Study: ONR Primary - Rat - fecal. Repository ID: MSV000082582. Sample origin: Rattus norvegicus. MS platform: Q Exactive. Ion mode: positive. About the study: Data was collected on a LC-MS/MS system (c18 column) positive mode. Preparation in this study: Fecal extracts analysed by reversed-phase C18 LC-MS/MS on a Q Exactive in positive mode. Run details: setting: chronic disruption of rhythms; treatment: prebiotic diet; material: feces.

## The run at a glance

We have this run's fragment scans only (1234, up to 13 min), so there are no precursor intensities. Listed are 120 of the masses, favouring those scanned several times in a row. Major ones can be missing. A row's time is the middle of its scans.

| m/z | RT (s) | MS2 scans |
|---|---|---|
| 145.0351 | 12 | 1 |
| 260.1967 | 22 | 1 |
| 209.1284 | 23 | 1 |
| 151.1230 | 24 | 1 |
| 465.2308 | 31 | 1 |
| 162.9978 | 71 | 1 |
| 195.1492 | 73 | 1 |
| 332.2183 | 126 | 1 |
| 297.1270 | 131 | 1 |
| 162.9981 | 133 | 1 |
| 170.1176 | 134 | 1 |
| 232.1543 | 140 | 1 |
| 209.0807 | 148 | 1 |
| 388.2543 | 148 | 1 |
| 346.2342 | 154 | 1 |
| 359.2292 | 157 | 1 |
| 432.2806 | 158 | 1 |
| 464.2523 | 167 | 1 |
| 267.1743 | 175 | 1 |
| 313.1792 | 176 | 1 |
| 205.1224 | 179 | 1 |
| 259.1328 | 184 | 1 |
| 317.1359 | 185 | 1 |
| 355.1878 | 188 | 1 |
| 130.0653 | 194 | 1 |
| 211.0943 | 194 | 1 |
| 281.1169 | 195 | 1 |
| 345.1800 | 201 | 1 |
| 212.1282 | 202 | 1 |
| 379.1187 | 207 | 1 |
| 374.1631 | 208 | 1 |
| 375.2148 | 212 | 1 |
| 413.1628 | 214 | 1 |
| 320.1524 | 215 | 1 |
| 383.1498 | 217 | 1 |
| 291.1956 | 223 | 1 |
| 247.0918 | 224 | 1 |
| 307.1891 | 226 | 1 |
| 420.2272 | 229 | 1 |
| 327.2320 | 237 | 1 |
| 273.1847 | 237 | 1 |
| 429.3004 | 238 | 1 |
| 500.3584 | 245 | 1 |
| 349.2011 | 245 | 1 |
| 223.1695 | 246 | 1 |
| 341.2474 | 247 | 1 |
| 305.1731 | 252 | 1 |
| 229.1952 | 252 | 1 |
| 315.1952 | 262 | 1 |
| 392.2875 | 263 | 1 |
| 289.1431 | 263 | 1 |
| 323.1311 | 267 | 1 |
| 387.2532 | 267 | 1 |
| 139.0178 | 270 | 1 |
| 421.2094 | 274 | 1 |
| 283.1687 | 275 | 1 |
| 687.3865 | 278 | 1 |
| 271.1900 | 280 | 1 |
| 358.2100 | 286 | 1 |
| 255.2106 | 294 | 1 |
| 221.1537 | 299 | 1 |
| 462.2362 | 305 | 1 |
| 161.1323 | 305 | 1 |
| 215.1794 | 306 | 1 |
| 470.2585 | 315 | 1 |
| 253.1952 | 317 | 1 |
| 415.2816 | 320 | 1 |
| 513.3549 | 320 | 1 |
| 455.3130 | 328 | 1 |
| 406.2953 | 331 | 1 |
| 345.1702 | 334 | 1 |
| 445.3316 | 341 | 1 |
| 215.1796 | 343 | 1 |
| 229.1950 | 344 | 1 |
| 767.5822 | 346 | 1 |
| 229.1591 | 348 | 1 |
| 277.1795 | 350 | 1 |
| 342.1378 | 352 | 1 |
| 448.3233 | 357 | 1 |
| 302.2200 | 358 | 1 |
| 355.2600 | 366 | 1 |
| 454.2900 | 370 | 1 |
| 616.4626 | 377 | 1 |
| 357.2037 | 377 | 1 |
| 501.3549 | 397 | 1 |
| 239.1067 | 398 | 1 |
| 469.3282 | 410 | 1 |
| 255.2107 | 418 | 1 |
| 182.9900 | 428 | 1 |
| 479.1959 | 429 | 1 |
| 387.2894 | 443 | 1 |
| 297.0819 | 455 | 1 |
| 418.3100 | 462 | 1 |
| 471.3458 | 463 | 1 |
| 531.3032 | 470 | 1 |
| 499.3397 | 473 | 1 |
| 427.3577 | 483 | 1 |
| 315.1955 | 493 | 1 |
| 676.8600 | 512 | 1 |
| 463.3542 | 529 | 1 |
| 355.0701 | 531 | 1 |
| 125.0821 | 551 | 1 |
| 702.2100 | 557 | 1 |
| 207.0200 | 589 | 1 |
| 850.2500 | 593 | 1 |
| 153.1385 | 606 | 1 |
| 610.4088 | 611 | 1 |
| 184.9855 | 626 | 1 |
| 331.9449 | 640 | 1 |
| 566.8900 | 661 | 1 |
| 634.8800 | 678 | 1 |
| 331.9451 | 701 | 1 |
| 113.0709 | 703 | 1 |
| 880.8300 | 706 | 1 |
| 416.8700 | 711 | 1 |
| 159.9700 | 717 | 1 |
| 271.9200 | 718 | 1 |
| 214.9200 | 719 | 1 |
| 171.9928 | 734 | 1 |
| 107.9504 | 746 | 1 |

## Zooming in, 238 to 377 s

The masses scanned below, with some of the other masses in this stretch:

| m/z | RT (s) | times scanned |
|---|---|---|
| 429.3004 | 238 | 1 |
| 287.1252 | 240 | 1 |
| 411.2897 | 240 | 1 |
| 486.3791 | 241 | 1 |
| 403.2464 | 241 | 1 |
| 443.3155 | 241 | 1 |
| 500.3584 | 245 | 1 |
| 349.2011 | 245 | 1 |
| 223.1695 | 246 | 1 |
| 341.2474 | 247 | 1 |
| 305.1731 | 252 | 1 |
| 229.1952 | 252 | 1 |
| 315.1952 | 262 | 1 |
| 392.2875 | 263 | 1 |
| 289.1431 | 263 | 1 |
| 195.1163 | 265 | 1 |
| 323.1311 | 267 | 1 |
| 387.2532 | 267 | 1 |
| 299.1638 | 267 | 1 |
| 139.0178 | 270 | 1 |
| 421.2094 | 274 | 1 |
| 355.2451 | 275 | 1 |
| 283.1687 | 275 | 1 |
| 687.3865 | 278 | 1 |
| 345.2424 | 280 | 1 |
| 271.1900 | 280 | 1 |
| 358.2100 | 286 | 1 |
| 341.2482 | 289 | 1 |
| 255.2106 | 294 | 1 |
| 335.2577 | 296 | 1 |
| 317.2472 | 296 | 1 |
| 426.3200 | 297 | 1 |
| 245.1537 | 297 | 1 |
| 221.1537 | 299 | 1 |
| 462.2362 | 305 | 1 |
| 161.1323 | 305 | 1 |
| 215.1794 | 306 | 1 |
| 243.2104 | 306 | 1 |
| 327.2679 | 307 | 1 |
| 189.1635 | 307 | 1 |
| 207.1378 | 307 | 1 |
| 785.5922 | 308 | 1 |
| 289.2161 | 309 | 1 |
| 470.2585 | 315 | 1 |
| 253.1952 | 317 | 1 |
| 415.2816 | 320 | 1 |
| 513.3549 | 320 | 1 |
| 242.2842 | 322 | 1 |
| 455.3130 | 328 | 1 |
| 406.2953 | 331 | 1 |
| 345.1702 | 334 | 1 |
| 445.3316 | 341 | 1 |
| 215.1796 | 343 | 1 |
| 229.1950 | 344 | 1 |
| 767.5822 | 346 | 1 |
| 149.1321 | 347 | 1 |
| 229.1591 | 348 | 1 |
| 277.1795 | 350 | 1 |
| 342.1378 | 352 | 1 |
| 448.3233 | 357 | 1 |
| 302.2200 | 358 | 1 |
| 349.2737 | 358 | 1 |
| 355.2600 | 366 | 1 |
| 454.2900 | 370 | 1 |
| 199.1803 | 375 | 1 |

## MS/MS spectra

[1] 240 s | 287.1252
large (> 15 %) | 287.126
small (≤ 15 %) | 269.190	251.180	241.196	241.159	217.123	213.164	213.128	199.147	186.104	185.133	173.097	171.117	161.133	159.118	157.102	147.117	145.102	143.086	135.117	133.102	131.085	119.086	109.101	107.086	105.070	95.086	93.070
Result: Likely formula C15H20O4 ([M+Na]+, ion C15H20NaO4+).

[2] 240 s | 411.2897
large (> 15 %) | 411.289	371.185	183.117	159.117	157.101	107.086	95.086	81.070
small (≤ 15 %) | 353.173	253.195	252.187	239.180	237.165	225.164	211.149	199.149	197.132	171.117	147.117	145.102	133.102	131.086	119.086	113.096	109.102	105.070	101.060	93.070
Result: Likely formula C27H42O5 ([M+H-2H2O]+, ion C27H39O3+).

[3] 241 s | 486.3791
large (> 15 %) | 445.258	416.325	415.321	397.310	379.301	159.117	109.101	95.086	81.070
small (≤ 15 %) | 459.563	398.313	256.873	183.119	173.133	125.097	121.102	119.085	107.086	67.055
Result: Likely formula C27H48O6 ([M+NH4]+, ion C27H52NO6+). Likely class: Steroids and steroid derivatives.

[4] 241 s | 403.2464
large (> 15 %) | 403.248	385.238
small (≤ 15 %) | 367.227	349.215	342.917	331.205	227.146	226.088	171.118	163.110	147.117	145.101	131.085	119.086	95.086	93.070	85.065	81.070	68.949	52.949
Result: Losses from the precursor: 3 H2O to 349.215. Likely formula C24H34O5 ([M+H]+, ion C24H35O5+). A better scan would help confirm this.

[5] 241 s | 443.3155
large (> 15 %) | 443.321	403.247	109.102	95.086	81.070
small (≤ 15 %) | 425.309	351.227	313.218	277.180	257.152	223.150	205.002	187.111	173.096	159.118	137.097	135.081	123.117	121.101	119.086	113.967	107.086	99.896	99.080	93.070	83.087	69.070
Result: Ion formula probably C28H43O4+. A better scan would help confirm this.

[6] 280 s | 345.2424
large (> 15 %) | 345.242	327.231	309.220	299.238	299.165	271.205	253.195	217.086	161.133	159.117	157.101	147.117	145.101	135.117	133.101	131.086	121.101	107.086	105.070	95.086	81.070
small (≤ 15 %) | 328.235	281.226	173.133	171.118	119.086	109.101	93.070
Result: Losses from the precursor: CH2O2 to 299.238, CH2O2 + H2O to 281.226. Composition C22H33O3+; not identified further.
Chance of each structure: Dinorhyocholic acid, CC(C(=O)O)C1CCC2C3C(O)C(O)C4CC(O)CCC4(C)C3CCC12C as [M+H-2H2O]+ 0.17; CC1C(=O)OC2CC3C4CCC5CC6OC6CC5(C)C4CCC3(C)C21 as [M+H]+ 0.09; CC1C(=O)OC2CC3C4CCC5CC(O)C(O)CC5(C)C4CCC3(C)C21 as [M+H-H2O]+ 0.07; CC(C(=O)O)C1CCC2C3CC(=O)C45CC4CCC5(C)C3CCC12C as [M+H]+ 0.04; CC1C(=O)OC2CC3C4CCC5CC(=O)CCC5(C)C4CCC3(C)C21 as [M+H]+ 0.04; none of these 0.59

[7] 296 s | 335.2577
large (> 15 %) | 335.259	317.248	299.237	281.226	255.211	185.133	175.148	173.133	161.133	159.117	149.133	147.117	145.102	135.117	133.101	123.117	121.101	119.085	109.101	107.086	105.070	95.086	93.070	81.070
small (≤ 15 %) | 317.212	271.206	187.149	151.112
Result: C21H34O3, [M+H]+: 11-Keto-pregnanediol or an isomer (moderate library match). CC(O)C1CCC2C3CCC4CC(O)CCC4(C)C3C(=O)CC12C

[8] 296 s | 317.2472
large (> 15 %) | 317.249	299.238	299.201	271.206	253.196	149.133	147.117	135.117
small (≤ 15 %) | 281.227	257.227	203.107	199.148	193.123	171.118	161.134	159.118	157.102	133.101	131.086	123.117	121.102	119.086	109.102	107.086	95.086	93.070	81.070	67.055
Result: Elutes with scan 7, and the two masses fit one molecule, C21H34O3, as [M+H]+ there and [M+H-H2O]+ here. So this ion is probably C21H33O2+.

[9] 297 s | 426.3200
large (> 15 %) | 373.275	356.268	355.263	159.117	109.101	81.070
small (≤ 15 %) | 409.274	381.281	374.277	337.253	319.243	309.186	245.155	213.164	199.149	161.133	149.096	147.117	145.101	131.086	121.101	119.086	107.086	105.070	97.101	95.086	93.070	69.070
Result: [M+NH4]+ of C24H40O5. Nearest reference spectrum cholic acid, CC(CCC(=O)O)C1CCC2C3C(O)CC4CC(O)CCC4(C)C3CC(O)C12C; the fit is partial, so an isomer is as likely.

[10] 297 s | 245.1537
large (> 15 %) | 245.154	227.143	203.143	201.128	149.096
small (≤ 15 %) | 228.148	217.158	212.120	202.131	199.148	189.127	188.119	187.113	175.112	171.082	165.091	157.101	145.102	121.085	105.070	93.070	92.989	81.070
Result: Composition C16H21O2+; not identified further.

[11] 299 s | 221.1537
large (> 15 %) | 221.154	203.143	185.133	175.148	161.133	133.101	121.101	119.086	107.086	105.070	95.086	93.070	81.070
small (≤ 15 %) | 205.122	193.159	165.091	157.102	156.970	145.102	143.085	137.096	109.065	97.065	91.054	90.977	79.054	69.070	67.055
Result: Composition C14H21O2+; not identified further.

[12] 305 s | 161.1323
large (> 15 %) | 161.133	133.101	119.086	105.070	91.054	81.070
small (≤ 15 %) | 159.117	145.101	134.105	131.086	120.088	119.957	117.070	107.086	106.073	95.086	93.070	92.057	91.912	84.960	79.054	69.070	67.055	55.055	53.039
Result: Composition C12H17+; not identified further.

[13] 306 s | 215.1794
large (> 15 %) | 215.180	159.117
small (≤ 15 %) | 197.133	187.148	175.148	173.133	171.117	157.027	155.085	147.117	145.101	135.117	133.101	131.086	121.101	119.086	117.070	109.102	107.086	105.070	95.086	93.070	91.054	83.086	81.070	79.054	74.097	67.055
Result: Composition C16H23+; not identified further. Possibly formed in the source.

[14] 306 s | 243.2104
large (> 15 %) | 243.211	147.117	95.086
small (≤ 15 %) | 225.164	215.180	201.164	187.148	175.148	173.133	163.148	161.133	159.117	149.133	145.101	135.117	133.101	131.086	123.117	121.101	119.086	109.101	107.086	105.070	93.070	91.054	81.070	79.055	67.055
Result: Composition C18H27+; not identified further.

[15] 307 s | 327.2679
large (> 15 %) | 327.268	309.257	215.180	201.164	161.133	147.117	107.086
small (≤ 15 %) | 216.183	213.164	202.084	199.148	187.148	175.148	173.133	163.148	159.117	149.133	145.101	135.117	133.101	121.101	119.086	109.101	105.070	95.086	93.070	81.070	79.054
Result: Composition C23H35O+; not identified further.

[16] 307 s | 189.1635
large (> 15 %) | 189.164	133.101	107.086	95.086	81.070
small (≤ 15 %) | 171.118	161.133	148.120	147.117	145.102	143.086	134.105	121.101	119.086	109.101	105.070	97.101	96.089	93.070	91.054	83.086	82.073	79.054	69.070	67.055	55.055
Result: Composition C14H21+; not identified further.

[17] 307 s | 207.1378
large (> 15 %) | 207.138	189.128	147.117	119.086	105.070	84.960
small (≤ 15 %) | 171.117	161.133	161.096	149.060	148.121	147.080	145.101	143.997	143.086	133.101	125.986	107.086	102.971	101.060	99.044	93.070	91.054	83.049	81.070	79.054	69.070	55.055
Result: Composition C13H19O2+; not identified further.

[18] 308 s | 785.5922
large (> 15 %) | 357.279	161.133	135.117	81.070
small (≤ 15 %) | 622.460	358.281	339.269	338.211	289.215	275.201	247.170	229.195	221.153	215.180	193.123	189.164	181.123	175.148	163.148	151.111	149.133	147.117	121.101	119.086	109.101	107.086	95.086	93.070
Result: Composition C48H81O8+; not identified further.

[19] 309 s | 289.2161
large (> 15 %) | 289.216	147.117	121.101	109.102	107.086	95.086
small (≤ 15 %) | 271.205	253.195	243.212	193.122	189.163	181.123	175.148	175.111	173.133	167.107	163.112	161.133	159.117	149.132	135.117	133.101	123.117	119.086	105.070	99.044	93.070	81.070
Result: Composition C19H29O2+; not identified further.

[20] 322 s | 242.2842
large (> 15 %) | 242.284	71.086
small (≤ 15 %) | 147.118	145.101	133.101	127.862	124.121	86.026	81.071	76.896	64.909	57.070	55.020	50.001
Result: Composition C16H36N+; not identified further.

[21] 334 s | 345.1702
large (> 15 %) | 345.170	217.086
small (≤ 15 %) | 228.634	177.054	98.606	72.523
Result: Composition C20H25O5+; not identified further. A better scan would help confirm this.
Chance of each structure for C20H24O5 [M+H]+: CC1=C2C(=CC3C4(C)CCCC(C)(C(=O)O)C4CCC34OC24)OC1=O 0.13; CC1(C(=O)O)CCCC2(C)C3=C(CCC12)C(=O)C1=C(CC3)C(=O)OC1 0.05; none of these 0.82

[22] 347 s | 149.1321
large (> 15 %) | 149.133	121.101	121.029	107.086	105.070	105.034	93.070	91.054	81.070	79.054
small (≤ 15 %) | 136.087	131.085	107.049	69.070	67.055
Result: Losses from the precursor: C2H4 to 121.101, C3H6 to 107.086, C4H8 to 93.070, C5H8 to 81.070. Composition C11H17+; not identified further.

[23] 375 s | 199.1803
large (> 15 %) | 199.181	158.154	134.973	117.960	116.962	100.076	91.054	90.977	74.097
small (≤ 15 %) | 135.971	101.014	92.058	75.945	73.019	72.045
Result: Likely formula C11H22N2O ([M+H]+, ion C11H23N2O+).
Chance of each structure for C11H22N2O [M+H]+: 3-cyclohexyl-1,1-diethylurea, CCN(CC)C(=O)NC1CCCCC1 0.38; none of these 0.62

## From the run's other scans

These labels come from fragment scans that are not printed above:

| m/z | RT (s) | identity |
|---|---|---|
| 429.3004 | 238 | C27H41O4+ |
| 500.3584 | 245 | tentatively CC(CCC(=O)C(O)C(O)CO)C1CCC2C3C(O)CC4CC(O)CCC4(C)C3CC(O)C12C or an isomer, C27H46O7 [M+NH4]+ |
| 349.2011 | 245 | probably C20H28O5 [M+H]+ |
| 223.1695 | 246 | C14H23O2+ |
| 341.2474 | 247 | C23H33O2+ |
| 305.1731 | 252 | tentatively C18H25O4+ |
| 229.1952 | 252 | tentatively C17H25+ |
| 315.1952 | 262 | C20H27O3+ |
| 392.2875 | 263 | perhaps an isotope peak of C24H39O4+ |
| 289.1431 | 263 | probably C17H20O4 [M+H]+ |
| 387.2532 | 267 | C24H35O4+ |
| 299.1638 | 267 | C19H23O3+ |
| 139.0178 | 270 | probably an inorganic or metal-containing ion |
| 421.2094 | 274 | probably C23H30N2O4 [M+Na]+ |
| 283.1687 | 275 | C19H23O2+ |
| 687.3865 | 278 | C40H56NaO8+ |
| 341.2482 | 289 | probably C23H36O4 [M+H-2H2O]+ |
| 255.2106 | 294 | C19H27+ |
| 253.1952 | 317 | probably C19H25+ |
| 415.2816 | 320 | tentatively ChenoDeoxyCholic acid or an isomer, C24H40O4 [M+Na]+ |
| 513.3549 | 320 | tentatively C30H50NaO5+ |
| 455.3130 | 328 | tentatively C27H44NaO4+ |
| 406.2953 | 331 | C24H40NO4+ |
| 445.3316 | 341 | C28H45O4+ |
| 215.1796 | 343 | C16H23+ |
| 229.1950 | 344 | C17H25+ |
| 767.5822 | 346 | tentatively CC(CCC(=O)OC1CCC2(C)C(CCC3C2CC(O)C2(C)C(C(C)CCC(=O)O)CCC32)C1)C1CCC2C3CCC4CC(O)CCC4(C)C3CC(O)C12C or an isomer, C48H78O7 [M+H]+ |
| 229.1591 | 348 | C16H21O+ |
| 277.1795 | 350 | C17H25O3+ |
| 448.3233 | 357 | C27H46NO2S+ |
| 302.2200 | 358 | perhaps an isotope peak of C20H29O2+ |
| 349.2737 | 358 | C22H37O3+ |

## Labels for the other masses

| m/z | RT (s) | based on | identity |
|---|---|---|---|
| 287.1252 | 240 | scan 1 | probably C15H20O4 [M+Na]+ |
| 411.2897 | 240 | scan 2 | probably C27H42O5 [M+H-2H2O]+ |
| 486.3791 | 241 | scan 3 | probably C27H48O6 [M+NH4]+ |
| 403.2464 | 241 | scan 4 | probably C24H34O5 [M+H]+ |
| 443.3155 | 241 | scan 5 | tentatively C28H43O4+ |
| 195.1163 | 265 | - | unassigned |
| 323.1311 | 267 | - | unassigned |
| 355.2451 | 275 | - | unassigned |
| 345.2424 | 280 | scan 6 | C22H33O3+ |
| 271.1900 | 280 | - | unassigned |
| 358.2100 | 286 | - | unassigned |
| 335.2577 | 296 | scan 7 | tentatively 11-Keto-pregnanediol or an isomer, C21H34O3 [M+H]+ |
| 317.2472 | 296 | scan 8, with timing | probably [M+H-H2O]+ of the molecule that gives 335.2577 (tentatively 11-Keto-pregnanediol or an isomer) |
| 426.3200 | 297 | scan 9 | tentatively cholic acid or an isomer, C24H40O5 [M+NH4]+ |
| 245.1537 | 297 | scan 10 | C16H21O2+ |
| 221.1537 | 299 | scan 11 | C14H21O2+ |
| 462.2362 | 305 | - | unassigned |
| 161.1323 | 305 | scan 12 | C12H17+ |
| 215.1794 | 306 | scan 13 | C16H23+ |
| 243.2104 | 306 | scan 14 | C18H27+ |
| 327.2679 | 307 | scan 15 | C23H35O+ |
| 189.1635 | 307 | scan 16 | C14H21+ |
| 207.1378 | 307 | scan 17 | C13H19O2+ |
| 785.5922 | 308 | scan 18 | C48H81O8+ |
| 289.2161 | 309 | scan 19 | C19H29O2+ |
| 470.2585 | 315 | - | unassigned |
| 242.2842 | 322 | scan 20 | probably C16H36N+ |
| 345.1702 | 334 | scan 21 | probably C20H25O5+ |
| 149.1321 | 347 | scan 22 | C11H17+ |
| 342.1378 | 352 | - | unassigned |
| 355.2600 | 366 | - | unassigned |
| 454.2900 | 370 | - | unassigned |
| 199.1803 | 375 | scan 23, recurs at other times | probably C11H22N2O [M+H]+ (perhaps background, or a peak's tail) |

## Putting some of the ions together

- At 296 s, 2 masses probably come from one molecule, tentatively 11-Keto-pregnanediol or an isomer (C21H34O3): 335.2577 [M+H]+ and 317.2472 [M+H-H2O]+.